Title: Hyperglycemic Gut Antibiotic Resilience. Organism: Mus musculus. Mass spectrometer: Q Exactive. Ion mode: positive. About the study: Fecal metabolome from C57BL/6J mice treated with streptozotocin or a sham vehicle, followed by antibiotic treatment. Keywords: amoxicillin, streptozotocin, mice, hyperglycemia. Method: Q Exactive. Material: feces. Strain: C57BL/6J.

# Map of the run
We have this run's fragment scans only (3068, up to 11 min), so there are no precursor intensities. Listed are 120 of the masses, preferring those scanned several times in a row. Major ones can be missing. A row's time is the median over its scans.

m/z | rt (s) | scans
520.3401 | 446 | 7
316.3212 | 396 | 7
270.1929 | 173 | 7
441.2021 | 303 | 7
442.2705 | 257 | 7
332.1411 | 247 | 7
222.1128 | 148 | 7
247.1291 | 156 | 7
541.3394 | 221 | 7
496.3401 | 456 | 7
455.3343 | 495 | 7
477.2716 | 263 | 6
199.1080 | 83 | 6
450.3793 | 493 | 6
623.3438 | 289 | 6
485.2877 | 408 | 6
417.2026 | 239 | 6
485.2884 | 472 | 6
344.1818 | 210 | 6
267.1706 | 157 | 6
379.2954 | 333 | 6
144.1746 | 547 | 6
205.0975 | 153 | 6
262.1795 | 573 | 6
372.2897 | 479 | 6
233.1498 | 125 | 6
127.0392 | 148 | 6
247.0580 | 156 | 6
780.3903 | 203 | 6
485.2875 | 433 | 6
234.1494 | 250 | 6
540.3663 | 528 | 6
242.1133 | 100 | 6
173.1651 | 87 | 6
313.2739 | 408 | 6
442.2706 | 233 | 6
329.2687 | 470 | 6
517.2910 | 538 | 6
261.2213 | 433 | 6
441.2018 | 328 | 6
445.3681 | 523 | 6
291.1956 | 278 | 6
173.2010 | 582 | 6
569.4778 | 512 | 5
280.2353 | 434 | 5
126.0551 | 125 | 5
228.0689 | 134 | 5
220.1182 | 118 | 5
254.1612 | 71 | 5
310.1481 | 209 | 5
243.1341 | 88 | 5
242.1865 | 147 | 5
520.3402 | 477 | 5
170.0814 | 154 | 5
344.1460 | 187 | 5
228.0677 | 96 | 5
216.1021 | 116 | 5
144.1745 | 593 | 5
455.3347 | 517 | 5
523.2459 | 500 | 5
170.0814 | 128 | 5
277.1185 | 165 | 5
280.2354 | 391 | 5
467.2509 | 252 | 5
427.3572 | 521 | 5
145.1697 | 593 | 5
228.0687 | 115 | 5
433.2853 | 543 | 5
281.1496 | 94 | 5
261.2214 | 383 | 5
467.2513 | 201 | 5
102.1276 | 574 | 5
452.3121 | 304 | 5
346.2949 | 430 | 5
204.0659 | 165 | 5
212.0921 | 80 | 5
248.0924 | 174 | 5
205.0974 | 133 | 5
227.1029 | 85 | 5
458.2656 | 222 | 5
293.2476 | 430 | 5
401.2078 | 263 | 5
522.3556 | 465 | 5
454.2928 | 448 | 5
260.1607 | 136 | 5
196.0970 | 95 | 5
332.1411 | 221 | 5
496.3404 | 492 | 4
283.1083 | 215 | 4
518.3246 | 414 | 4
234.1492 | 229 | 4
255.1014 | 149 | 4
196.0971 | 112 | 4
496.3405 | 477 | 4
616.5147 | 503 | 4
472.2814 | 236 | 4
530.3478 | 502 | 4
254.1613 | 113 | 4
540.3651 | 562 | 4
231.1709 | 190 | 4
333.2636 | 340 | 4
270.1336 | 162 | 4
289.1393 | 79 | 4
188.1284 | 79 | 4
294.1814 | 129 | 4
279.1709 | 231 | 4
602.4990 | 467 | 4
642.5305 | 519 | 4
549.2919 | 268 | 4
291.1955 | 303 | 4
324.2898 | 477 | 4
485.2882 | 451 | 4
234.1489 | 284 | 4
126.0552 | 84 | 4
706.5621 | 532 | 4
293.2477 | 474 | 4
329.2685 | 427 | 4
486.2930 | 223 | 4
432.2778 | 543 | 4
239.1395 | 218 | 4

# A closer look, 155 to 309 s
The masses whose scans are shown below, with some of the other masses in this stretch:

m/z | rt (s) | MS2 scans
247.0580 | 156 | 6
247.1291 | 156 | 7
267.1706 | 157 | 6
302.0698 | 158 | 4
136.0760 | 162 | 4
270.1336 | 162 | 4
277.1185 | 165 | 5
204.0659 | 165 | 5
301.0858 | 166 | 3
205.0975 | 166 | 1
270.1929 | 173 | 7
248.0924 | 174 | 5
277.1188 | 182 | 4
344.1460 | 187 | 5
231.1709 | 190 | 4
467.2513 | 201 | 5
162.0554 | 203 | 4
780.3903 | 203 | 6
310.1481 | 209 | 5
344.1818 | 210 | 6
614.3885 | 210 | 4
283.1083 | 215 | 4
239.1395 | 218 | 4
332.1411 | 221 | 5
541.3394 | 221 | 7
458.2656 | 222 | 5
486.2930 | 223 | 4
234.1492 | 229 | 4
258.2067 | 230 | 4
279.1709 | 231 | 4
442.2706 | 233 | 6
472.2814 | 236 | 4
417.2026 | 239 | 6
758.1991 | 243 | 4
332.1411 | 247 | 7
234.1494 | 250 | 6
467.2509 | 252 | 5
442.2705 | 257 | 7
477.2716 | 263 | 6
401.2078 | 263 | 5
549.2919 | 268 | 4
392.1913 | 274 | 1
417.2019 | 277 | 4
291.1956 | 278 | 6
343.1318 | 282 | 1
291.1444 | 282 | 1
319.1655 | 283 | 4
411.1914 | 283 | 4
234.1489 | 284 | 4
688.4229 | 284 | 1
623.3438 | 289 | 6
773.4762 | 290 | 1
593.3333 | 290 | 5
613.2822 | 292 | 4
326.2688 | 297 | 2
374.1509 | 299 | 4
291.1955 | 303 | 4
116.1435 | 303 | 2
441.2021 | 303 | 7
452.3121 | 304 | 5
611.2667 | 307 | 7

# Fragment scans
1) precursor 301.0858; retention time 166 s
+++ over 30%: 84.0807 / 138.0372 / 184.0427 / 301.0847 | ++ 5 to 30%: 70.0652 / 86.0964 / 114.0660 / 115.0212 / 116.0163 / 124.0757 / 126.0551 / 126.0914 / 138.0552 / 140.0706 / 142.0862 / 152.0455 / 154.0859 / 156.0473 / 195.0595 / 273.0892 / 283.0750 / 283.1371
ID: Level 4: C12H16N2O5S | [M+H]+.
Fragment ions: 301.0847 C12H17N2O5S+ (precursor); 283.0750 C12H15N2O4S+ loss of H2O; 273.0892 C11H17N2O4S+ loss of CO; 195.0595 C9H11N2OS+ loss of C3H6O4; 184.0427 C8H10NO2S+ loss of C4H7NO3; 156.0473 C7H10NOS+ loss of C5H7NO4; 154.0859 C8H12NO2+ loss of C4H5NO3S; 142.0862 C7H12NO2+ loss of C5H5NO3S; 140.0706 C7H10NO2+ loss of C5H7NO3S; 138.0552 C7H8NO2+ loss of C5H9NO3S; 138.0372 C7H8NS+ loss of C5H9NO5; 126.0914 C7H12NO+ loss of C5H5NO4S; 126.0551 C6H8NO2+ loss of C6H9NO3S; 124.0757 C7H10NO+ loss of C5H7NO4S; 116.0163 C4H6NOS+ loss of C8H11NO4; 115.0212 C5H7OS+ loss of C7H10N2O4; 86.0964 C5H12N+; 84.0807 C5H10N+; 70.0652 C4H8N+

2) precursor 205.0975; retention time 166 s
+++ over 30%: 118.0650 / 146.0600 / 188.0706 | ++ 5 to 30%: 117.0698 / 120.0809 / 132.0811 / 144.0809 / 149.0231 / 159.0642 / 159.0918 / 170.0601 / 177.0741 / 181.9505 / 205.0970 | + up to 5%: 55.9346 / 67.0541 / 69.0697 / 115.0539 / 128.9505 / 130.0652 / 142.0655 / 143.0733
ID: Tryptophan, C11H12N2O2, [M+H]+, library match (level 2). SMILES NC(Cc1c[nH]c2ccccc12)C(=O)O. Belongs to Indoles and derivatives.
Fragment ions: 205.0970 C11H13N2O2+ (precursor); 188.0706 C11H10NO2+ loss of NH3; 170.0601 C11H8NO+ loss of H2O + NH3; 159.0918 C10H11N2+ tryptophan immonium; 146.0600 C9H8NO+ loss of C2H5NO; 144.0809 C10H10N+ loss of CH3NO2; 142.0655 C10H8N+ loss of CH5NO2; 132.0811 C9H10N+ loss of C2H3NO2; 130.0652 C9H8N+ indolylmethyl (quinolinium); 118.0650 C8H8N+ loss of C3H5NO2; 117.0698 C9H9+ loss of C2H4N2O2; 115.0539 C9H7+ loss of C2H6N2O2

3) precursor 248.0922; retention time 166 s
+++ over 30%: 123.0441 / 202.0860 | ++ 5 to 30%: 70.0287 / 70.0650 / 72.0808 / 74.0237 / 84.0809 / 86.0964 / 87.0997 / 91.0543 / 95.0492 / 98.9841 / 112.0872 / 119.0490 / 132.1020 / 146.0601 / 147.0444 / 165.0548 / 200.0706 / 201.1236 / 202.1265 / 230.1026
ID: Ion C13H14NO4+, likely [M+H]+ of C13H13NO4; structure open. Estimated probability 0.90. Class: Carboxylic acids and derivatives.
Fragment ions: 202.0860 C12H12NO2+ loss of CH2O2; 200.0706 C12H10NO2+ loss of CH4O2; 165.0548 C9H9O3+ loss of C4H5NO; 147.0444 C9H7O2+ loss of C4H7NO2; 146.0601 C9H8NO+ loss of C4H6O3; 123.0441 C7H7O2+ loss of C6H7NO2; 119.0490 C8H7O+ loss of C5H7NO3; 95.0492 C6H7O+ loss of C7H7NO3; 91.0543 C7H7+ loss of C6H7NO4; 84.0809 C5H10N+ loss of C8H4O4; 74.0237 C2H4NO2+ loss of C11H10O2; 70.0650 C4H8N+ loss of C9H6O4; 70.0287 C3H4NO+ loss of C10H10O3

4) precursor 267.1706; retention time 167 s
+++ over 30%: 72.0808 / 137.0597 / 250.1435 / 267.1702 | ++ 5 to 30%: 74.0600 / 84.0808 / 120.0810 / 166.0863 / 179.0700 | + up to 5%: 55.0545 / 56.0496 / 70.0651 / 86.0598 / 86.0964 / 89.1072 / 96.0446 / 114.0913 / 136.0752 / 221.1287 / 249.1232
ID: The ion is C14H23N2O3+. Estimated probability 1.00. Class: Phenols.
Fragment ions: 267.1702 C14H23N2O3+ (precursor); 250.1435 C14H20NO3+ loss of NH3; 179.0700 C10H11O3+ loss of C4H12N2; 166.0863 C9H12NO2+ loss of C5H11NO; 137.0597 C8H9O2+ loss of C6H14N2O; 120.0810 C8H10N+ loss of C6H13NO3; 84.0808 C5H10N+ loss of C9H13NO3; 74.0600 C3H8NO+ loss of C11H15NO2; 72.0808 C4H10N+ loss of C10H13NO3

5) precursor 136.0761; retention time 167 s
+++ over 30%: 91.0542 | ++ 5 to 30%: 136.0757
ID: The ion is C8H10NO+. Estimated probability 1.00. Class: Benzene and substituted derivatives.
Fragment ions: 136.0757 C8H10NO+ (precursor); 91.0542 C7H7+ loss of CH3NO

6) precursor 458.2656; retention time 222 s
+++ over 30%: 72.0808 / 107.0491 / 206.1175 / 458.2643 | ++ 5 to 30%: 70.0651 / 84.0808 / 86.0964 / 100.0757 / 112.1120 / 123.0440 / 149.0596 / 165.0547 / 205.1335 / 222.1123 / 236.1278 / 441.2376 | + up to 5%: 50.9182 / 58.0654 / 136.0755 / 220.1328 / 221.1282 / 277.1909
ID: Ion C25H36N3O5+, likely [M+H]+ of C25H35N3O5; structure open. Estimated probability 0.96. Class: Phenols.
Ranked candidates for C25H35N3O5 [M+H]+: NCCCCN(CCCNC(=O)CCc1ccc(O)cc1)C(=O)CCc1ccc(O)c(O)c1 (in silico), p=0.10; NCCCCN(CCCNC(=O)CCc1ccc(O)c(O)c1)C(=O)CCc1ccc(O)cc1 (in silico), p=0.06; none of these, p=0.84
Fragment ions: 458.2643 C25H36N3O5+ (precursor); 441.2376 C25H33N2O5+ loss of NH3; 236.1278 C13H18NO3+; 222.1123 C12H16NO3+; 221.1282 C12H17N2O2+; 206.1175 C12H16NO2+; 205.1335 C12H17N2O+; 165.0547 C9H9O3+; 149.0596 C9H9O2+; 123.0440 C7H7O2+; 112.1120 C7H14N+; 107.0491 C7H7O+; 100.0757 C5H10NO+; 86.0964 C5H12N+; 84.0808 C5H10N+; 72.0808 C4H10N+; 70.0651 C4H8N+; 58.0654 C3H8N+

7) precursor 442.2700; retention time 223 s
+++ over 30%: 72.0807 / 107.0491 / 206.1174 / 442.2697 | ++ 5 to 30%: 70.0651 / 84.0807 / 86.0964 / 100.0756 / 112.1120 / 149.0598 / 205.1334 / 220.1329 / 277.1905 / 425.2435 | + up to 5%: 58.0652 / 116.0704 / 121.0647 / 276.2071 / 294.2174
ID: Ion C25H36N3O4+, likely [M+H]+ of C25H35N3O4; structure open. Estimated probability 0.98. Class: Phenols.
Ranked candidates for C25H35N3O4 [M+H]+: NCCCCN(CCCNC(=O)CCc1ccc(O)cc1)C(=O)CCc1ccc(O)cc1 (in silico), p=0.17; O=C(CCc1ccc(O)cc1)NCCCCNCCCNC(=O)CCc1ccc(O)cc1 (in silico), p=0.03; none of these, p=0.80
Fragment ions: 442.2697 C25H36N3O4+ (precursor); 425.2435 C25H33N2O4+ loss of NH3; 277.1905 C16H25N2O2+ loss of C9H11NO2; 276.2071 C16H26N3O+ loss of C9H10O3; 220.1329 C13H18NO2+; 206.1174 C12H16NO2+; 205.1334 C12H17N2O+; 149.0598 C9H9O2+; 112.1120 C7H14N+; 107.0491 C7H7O+; 100.0756 C5H10NO+; 86.0964 C5H12N+; 84.0807 C5H10N+; 72.0807 C4H10N+; 70.0651 C4H8N+

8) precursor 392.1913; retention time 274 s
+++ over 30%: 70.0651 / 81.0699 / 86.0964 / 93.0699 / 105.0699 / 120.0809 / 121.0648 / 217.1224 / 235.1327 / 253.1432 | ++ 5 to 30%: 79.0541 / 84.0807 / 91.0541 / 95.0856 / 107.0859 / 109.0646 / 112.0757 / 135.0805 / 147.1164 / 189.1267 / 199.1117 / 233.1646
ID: Tentative composition C17H30NO9+. Estimated probability 0.78.
Fragment ions: 253.1432 C14H21O4+ loss of C3H9NO5; 235.1327 C14H19O3+; 217.1224 C14H17O2+; 199.1117 C14H15O+; 189.1267 C13H17O+; 147.1164 C11H15+; 135.0805 C9H11O+; 121.0648 C8H9O+; 109.0646 C7H9O+; 107.0859 C8H11+; 105.0699 C8H9+; 95.0856 C7H11+; 93.0699 C7H9+; 91.0541 C7H7+; 81.0699 C6H9+; 79.0541 C6H7+

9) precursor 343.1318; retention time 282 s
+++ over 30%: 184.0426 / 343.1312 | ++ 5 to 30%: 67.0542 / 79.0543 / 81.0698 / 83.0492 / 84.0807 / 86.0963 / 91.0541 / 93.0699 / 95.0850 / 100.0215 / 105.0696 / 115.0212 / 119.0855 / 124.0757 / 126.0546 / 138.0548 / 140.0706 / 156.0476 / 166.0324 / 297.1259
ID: Tentative composition C15H23N2O5S+. Estimated probability 0.66.
Fragment ions: 343.1312 C15H23N2O5S+ (precursor); 297.1259 C14H21N2O3S+ loss of CH2O2; 184.0426 C8H10NO2S+ loss of C7H13NO3; 166.0324 C8H8NOS+ loss of C7H15NO4; 156.0476 C7H10NOS+ loss of C8H13NO4; 140.0706 C7H10NO2+; 138.0548 C7H8NO2+; 126.0546 C6H8NO2+; 124.0757 C7H10NO+; 119.0855 C9H11+; 115.0212 C5H7OS+; 105.0696 C8H9+; 100.0215 C4H6NS+; 95.0850 C7H11+; 93.0699 C7H9+; 91.0541 C7H7+; 86.0963 C5H12N+; 84.0807 C5H10N+; 83.0492 C5H7O+; 81.0698 C6H9+; 79.0543 C6H7+; 67.0542 C5H7+

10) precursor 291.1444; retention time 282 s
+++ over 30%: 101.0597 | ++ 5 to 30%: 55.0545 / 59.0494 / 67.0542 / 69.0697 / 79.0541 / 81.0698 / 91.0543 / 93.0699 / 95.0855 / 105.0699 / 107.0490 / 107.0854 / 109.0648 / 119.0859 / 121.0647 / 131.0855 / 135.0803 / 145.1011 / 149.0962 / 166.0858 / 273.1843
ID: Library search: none. Tentative formulas, best first: C13H23O7+, score 0.78. The first would be C13H22O7 as [M+H]+. Under C13H23O7+: fragments: 149.0962 C10H13O+, 145.1011 C11H13+, 135.0803 C9H11O+, 131.0855 C10H11+, 121.0647 C8H9O+, 119.0859 C9H11+, 109.0648 C7H9O+, 107.0854 C8H11+, 107.0490 C7H7O+, 105.0699 C8H9+, 101.0597 C5H9O2+, 95.0855 C7H11+, 93.0699 C7H9+, 91.0543 C7H7+, 81.0698 C6H9+, 79.0541 C6H7+, 69.0697 C5H9+, 67.0542 C5H7+, 59.0494 C3H7O+, 55.0545 C4H7+.

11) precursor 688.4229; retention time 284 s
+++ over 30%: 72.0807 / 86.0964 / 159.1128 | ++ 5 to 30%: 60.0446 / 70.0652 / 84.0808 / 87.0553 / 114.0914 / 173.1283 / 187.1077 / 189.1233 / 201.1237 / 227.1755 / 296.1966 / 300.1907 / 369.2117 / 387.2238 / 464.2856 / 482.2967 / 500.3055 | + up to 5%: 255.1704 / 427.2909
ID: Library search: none. No confident formula. Small ions: 173.1283 C8H17N2O2+, 159.1128 C7H15N2O2+, 114.0914 C6H12NO+, 87.0553 C3H7N2O+, 86.0964 C5H12N+, 84.0808 C5H10N+, 72.0807 C4H10N+, 70.0652 C4H8N+, 60.0446 C2H6NO+. Commonly read as 86.0964 (leucine or isoleucine immonium), 70.0652 (proline immonium), though other structures fit.

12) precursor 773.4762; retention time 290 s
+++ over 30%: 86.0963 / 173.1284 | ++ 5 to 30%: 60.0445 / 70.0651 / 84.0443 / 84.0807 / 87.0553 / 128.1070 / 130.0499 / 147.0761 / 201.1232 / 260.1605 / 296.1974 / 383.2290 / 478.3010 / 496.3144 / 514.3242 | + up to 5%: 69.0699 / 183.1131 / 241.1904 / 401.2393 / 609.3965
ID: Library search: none. No confident formula. Small ions: 173.1284 C8H17N2O2+, 147.0761 C5H11N2O3+, 130.0499 C5H8NO3+, 128.1070 C7H14NO+, 87.0553 C3H7N2O+, 86.0963 C5H12N+, 84.0807 C5H10N+, 84.0443 C4H6NO+, 70.0651 C4H8N+, 60.0445 C2H6NO+. Commonly read as 86.0963 (leucine or isoleucine immonium), though other structures fit.

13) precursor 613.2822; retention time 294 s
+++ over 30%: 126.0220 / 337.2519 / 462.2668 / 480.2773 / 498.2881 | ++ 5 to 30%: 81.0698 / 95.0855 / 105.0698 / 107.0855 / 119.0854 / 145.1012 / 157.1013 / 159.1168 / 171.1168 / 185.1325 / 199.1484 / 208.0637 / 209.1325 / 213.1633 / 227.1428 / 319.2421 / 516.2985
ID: The ion is C26H49N2O10S2+. Estimated probability 0.97. Class: Steroids and steroid derivatives.
Fragment ions: 516.2985 C26H46NO7S+ loss of H3NO3S; 227.1428 C16H19O+; 213.1633 C16H21+; 208.0637 C7H14NO4S+; 199.1484 C15H19+; 185.1325 C14H17+; 171.1168 C13H15+; 159.1168 C12H15+; 157.1013 C12H13+; 145.1012 C11H13+; 126.0220 C2H8NO3S+; 119.0854 C9H11+; 107.0855 C8H11+; 105.0698 C8H9+; 95.0855 C7H11+; 81.0698 C6H9+

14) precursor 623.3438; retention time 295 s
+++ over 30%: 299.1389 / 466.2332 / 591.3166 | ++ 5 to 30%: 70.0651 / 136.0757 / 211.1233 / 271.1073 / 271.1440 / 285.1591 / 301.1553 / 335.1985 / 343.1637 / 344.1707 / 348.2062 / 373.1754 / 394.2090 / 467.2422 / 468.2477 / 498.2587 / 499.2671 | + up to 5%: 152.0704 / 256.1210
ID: Ion C34H47N4O7+, likely [M+H]+ of C34H46N4O7; structure open. Estimated probability 0.76. Class: Tetrapyrroles and derivatives.
Fragment ions: 591.3166 C33H43N4O6+ loss of CH4O; 498.2587 C27H36N3O6+ loss of C7H11NO; 468.2477 C26H34N3O5+ loss of C8H13NO2; 467.2422 C28H35O6+ loss of C6H12N4O; 466.2332 C26H32N3O5+ loss of C8H15NO2; 373.1754 C20H25N2O5+; 348.2062 C22H26N3O+; 344.1707 C16H26NO7+; 301.1553 C17H21N2O3+; 299.1389 C17H19N2O3+; 285.1591 C17H21N2O2+; 271.1440 C16H19N2O2+; 271.1073 C15H15N2O3+; 211.1233 C14H15N2+; 152.0704 C8H10NO2+; 136.0757 C8H10NO+; 70.0651 C4H8N+

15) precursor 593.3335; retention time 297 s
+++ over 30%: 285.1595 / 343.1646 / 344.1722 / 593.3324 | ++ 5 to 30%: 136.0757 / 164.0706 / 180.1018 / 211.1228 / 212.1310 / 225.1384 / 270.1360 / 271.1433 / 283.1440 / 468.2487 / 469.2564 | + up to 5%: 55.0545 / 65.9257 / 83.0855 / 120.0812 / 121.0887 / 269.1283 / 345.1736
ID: Ion C33H45N4O6+, likely [M+H]+ of C33H44N4O6; structure open. Estimated probability 0.74. Class: Tetrapyrroles and derivatives.
Ranked candidates for C33H44N4O6 [M+H]+: CCC1=C(C)C(CC2=NC(=Cc3[nH]c(CC4NC(=O)C(C)C4CC)c(C)c3CCC(=O)O)C(CCC(=O)O)=C2C)NC1=O (in silico), p=0.17; none of these, p=0.83
Fragment ions: 593.3324 C33H45N4O6+ (precursor); 468.2487 C26H34N3O5+ loss of C7H11NO; 344.1722 C19H24N2O4+•; 343.1646 C19H23N2O4+; 285.1595 C17H21N2O2+; 283.1440 C17H19N2O2+; 271.1433 C16H19N2O2+; 269.1283 C16H17N2O2+; 225.1384 C15H17N2+; 211.1228 C14H15N2+; 180.1018 C10H14NO2+; 164.0706 C9H10NO2+; 136.0757 C8H10NO+

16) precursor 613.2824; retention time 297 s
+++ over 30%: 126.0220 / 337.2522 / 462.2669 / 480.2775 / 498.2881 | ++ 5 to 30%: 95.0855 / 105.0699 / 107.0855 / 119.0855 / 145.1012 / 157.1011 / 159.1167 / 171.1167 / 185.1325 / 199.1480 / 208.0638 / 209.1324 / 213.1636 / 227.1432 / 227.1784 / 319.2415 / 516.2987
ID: The ion is C26H49N2O10S2+. Estimated probability 0.97. Class: Steroids and steroid derivatives.
Fragment ions: 516.2987 C26H46NO7S+ loss of H3NO3S; 227.1784 C17H23+; 227.1432 C16H19O+; 213.1636 C16H21+; 208.0638 C7H14NO4S+; 199.1480 C15H19+; 185.1325 C14H17+; 171.1167 C13H15+; 159.1167 C12H15+; 157.1011 C12H13+; 145.1012 C11H13+; 126.0220 C2H8NO3S+; 119.0855 C9H11+; 107.0855 C8H11+; 105.0699 C8H9+; 95.0855 C7H11+

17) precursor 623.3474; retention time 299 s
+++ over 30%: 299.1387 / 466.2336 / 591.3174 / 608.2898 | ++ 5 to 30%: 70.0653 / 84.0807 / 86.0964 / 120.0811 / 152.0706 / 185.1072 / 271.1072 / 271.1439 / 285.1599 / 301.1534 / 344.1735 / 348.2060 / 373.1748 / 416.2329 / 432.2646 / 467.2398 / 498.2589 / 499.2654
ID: Ion C34H47N4O7+, likely [M+H]+ of C34H46N4O7; structure open. Estimated probability 0.77.
Fragment ions: 591.3174 C33H43N4O6+ loss of CH4O; 498.2589 C27H36N3O6+ loss of C7H11NO; 466.2336 C26H32N3O5+ loss of C8H15NO2; 432.2646 C27H34N3O2+ loss of C7H13NO5; 416.2329 C26H30N3O2+; 373.1748 C20H25N2O5+; 348.2060 C22H26N3O+; 344.1735 C19H24N2O4+•; 299.1387 C17H19N2O3+; 285.1599 C17H21N2O2+; 271.1439 C16H19N2O2+; 271.1072 C15H15N2O3+; 185.1072 C12H13N2+; 152.0706 C8H10NO2+; 120.0811 C8H10N+; 86.0964 C5H12N+; 84.0807 C5H10N+; 70.0653 C4H8N+

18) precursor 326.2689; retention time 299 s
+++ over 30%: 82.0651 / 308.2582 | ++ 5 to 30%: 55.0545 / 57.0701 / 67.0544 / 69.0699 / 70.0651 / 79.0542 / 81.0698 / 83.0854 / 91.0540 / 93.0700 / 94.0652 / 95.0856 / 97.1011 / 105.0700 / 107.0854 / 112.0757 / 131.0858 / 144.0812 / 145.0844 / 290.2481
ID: Tentatively the lipid SPB 19:3;O3 (C19H35NO3, [M+H]+). Estimated probability 0.74.
Fragment ions: 308.2582 C19H34NO2+ loss of H2O; 290.2481 C19H32NO+ loss of 2 H2O; 144.0812 C10H10N+; 131.0858 C10H11+; 112.0757 C6H10NO+; 107.0854 C8H11+; 105.0700 C8H9+; 97.1011 C7H13+; 95.0856 C7H11+; 94.0652 C6H8N+; 93.0700 C7H9+; 91.0540 C7H7+; 83.0854 C6H11+; 82.0651 C5H8N+; 81.0698 C6H9+; 79.0542 C6H7+; 70.0651 C4H8N+; 69.0699 C5H9+; 67.0544 C5H7+; 57.0701 C4H9+; 55.0545 C4H7+

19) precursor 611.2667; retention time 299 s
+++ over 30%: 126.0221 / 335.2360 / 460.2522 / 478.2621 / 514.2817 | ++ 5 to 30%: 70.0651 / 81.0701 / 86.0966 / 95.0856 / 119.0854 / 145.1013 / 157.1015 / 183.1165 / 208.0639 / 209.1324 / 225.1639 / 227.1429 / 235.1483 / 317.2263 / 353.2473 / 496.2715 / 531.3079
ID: Ion C26H47N2O10S2+, likely [M+NH4]+ of C26H43NO10S2; structure open. Estimated probability 0.84.
Ranked candidates for C26H43NO10S2 [M+NH4]+: CC(CCC(=O)NCCS(=O)(=O)O)C1CCC2C3C(=O)CC4CC(OS(=O)(=O)O)CCC4(C)C3CC(O)C12C (in silico), p=0.06; CC(CCC(=O)NCCS(=O)(=O)O)C1CCC2C3C(OS(=O)(=O)O)CC4CC(=O)CCC4(C)C3CC(O)C12C (in silico), p=0.04; none of these, p=0.90
Fragment ions: 531.3079 C26H47N2O7S+ loss of SO3; 514.2817 C26H44NO7S+ loss of H3NO3S; 460.2522 C22H38NO9+ loss of C4H9NOS2; 227.1429 C16H19O+; 225.1639 C17H21+; 208.0639 C7H14NO4S+; 183.1165 C14H15+; 157.1015 C12H13+; 145.1013 C11H13+; 126.0221 C2H8NO3S+; 119.0854 C9H11+; 95.0856 C7H11+; 86.0966 C5H12N+; 81.0701 C6H9+; 70.0651 C4H8N+

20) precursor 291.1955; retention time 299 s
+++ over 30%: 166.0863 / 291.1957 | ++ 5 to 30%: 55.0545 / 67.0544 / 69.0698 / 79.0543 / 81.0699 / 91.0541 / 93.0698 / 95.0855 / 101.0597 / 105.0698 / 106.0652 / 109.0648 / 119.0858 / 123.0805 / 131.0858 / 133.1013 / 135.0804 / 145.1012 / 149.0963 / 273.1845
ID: The ion is C18H27O3+. Much of the strong signal is not assigned to this ion.

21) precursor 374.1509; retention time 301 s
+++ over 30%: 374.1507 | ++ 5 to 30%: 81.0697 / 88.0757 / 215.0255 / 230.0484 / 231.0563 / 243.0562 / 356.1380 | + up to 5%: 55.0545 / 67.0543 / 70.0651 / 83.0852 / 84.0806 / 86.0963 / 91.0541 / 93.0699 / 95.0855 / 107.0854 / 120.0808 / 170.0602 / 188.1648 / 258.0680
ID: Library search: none. Tentative formulas, best first: C19H21FN3O4+, score 0.69; C20H25NO4P+, score 0.11. The first would be C19H20FN3O4 as [M+H]+. Under C19H21FN3O4+: fragment formulas: 258.0680 C13H9FN3O2+, 243.0562 C13H8FN2O2+, 231.0563 C12H8FN2O2+, 120.0808 C8H10N+, 107.0854 C8H11+, 95.0855 C7H11+, 93.0699 C7H9+, 91.0541 C7H7+, 88.0757 C4H10NO+, 86.0963 C5H12N+, 84.0806 C5H10N+, 83.0852 C6H11+, 81.0697 C6H9+, 70.0651 C4H8N+, 67.0543 C5H7+, 55.0545 C4H7+.

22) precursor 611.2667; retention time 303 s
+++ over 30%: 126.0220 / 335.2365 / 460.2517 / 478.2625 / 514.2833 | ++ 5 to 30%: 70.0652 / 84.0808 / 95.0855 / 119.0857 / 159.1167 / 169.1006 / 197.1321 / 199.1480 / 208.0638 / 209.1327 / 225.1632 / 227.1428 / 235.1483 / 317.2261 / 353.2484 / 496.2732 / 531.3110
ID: Ion C26H47N2O10S2+, likely [M+NH4]+ of C26H43NO10S2; structure open. Estimated probability 0.84.
Ranked candidates for C26H43NO10S2 [M+NH4]+: CC(CCC(=O)NCCS(=O)(=O)O)C1CCC2C3C(=O)CC4CC(OS(=O)(=O)O)CCC4(C)C3CC(O)C12C (in silico), p=0.06; CC(CCC(=O)NCCS(=O)(=O)O)C1CCC2C3C(OS(=O)(=O)O)CC4CC(=O)CCC4(C)C3CC(O)C12C (in silico), p=0.04; none of these, p=0.90
Fragment ions: 531.3110 C26H47N2O7S+ loss of SO3; 514.2833 C26H44NO7S+ loss of H3NO3S; 353.2484 C24H33O2+; 227.1428 C16H19O+; 225.1632 C17H21+; 208.0638 C7H14NO4S+; 199.1480 C15H19+; 197.1321 C15H17+; 169.1006 C13H13+; 159.1167 C12H15+; 126.0220 C2H8NO3S+; 119.0857 C9H11+; 95.0855 C7H11+; 84.0808 C5H10N+; 70.0652 C4H8N+

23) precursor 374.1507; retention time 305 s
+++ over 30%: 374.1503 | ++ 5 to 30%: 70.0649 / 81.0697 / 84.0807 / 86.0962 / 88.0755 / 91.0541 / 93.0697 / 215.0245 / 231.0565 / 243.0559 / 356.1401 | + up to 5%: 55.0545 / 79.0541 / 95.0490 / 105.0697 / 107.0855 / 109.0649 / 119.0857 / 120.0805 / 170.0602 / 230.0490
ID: [M+H]+ of C19H20FN3O4; best candidate, uncertain: N-acetylciprofloxacin, CC(=O)N1CCN(c2cc3c(cc2F)c(=O)c(C(=O)O)cn3C2CC2)CC1. Estimated probability 0.70. Class: Quinolines and derivatives. This scan alone may not settle the call.
Ranked candidates for C19H20FN3O4 [M+H]+: N-acetylciprofloxacin, CC(=O)N1CCN(c2cc3c(cc2F)c(=O)c(C(=O)O)cn3C2CC2)CC1, p=0.70; none of these, p=0.30
Fragment ions: 374.1503 C19H21FN3O4+ (precursor); 356.1401 C19H19FN3O3+ loss of H2O; 231.0565 C12H8FN2O2+ loss of C7H13NO2; 230.0490 C12H7FN2O2+•; 120.0805 C8H10N+; 109.0649 C7H9O+; 107.0855 C8H11+; 105.0697 C8H9+; 95.0490 C6H7O+; 93.0697 C7H9+; 91.0541 C7H7+; 88.0755 C4H10NO+; 86.0962 C5H12N+; 84.0807 C5H10N+; 81.0697 C6H9+; 79.0541 C6H7+; 70.0649 C4H8N+; 55.0545 C4H7+

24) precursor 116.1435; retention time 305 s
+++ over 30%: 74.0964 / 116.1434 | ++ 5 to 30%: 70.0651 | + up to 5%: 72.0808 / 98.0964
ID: Ion C7H18N+, likely [M+H]+ of C7H17N; structure open. Estimated probability 0.88. Class: Organonitrogen compounds.
Fragment ions: 116.1434 C7H18N+ (precursor); 74.0964 C4H12N+ loss of C3H6; 72.0808 C4H10N+ loss of C3H8

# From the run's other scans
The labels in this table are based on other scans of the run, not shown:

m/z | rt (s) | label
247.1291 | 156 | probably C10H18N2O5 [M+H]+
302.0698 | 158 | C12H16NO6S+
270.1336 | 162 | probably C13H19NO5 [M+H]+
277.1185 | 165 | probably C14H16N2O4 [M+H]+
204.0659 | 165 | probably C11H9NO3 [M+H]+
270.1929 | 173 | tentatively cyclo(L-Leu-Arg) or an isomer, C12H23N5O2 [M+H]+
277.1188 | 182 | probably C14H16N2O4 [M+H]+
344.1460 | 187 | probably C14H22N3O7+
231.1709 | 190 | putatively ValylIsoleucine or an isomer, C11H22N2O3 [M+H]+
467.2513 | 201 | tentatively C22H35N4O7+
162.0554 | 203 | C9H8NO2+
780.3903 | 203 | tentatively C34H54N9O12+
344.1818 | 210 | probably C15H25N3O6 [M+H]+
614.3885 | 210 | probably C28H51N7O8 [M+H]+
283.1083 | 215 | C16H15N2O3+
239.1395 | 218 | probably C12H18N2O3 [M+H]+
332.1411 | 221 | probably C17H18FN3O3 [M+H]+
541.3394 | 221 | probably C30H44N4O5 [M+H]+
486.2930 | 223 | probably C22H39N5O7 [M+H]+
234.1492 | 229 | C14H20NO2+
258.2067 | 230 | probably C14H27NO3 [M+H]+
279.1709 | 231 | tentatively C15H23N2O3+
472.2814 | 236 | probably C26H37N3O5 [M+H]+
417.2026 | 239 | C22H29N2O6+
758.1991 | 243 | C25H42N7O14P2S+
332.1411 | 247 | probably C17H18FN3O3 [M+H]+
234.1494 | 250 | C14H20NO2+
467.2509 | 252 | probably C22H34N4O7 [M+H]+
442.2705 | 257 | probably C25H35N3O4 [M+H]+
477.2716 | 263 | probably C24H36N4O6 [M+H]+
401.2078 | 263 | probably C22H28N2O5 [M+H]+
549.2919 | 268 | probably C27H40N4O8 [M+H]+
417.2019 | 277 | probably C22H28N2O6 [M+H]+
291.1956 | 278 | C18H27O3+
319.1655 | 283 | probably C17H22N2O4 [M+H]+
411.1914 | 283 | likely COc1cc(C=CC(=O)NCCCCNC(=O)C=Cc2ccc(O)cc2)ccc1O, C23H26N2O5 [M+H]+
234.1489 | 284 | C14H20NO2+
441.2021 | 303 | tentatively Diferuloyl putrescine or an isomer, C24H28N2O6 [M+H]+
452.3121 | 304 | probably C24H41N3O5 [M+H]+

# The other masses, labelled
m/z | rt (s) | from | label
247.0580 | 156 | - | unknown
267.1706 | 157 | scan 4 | C14H23N2O3+
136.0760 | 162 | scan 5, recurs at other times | C8H10NO+ (perhaps background, or a peak's tail)
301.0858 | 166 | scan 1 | probably C12H16N2O5S [M+H]+
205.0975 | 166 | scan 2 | putatively Tryptophan, C11H12N2O2 [M+H]+
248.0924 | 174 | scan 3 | probably C13H13NO4 [M+H]+
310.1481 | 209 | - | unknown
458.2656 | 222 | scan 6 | probably C25H35N3O5 [M+H]+
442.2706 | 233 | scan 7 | probably C25H35N3O4 [M+H]+
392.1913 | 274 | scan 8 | tentatively C17H30NO9+
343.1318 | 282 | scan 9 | tentatively C15H23N2O5S+
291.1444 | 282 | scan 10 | unknown
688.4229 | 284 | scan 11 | unknown
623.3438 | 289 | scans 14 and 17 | probably C34H46N4O7 [M+H]+
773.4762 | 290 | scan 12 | unknown
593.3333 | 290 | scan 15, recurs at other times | probably C33H44N4O6 [M+H]+ (perhaps background, or a peak's tail)
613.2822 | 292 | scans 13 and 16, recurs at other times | C26H49N2O10S2+ (perhaps background, or a peak's tail)
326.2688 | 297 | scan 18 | tentatively SPB 19:3;O3, C19H35NO3 [M+H]+
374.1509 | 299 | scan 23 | tentatively N-acetylciprofloxacin, C19H20FN3O4 [M+H]+
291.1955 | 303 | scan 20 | probably C18H27O3+ (the spectrum may be mixed)
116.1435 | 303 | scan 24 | probably C7H17N [M+H]+
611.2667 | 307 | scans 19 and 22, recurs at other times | probably C26H43NO10S2 [M+NH4]+ (perhaps background, or a peak's tail)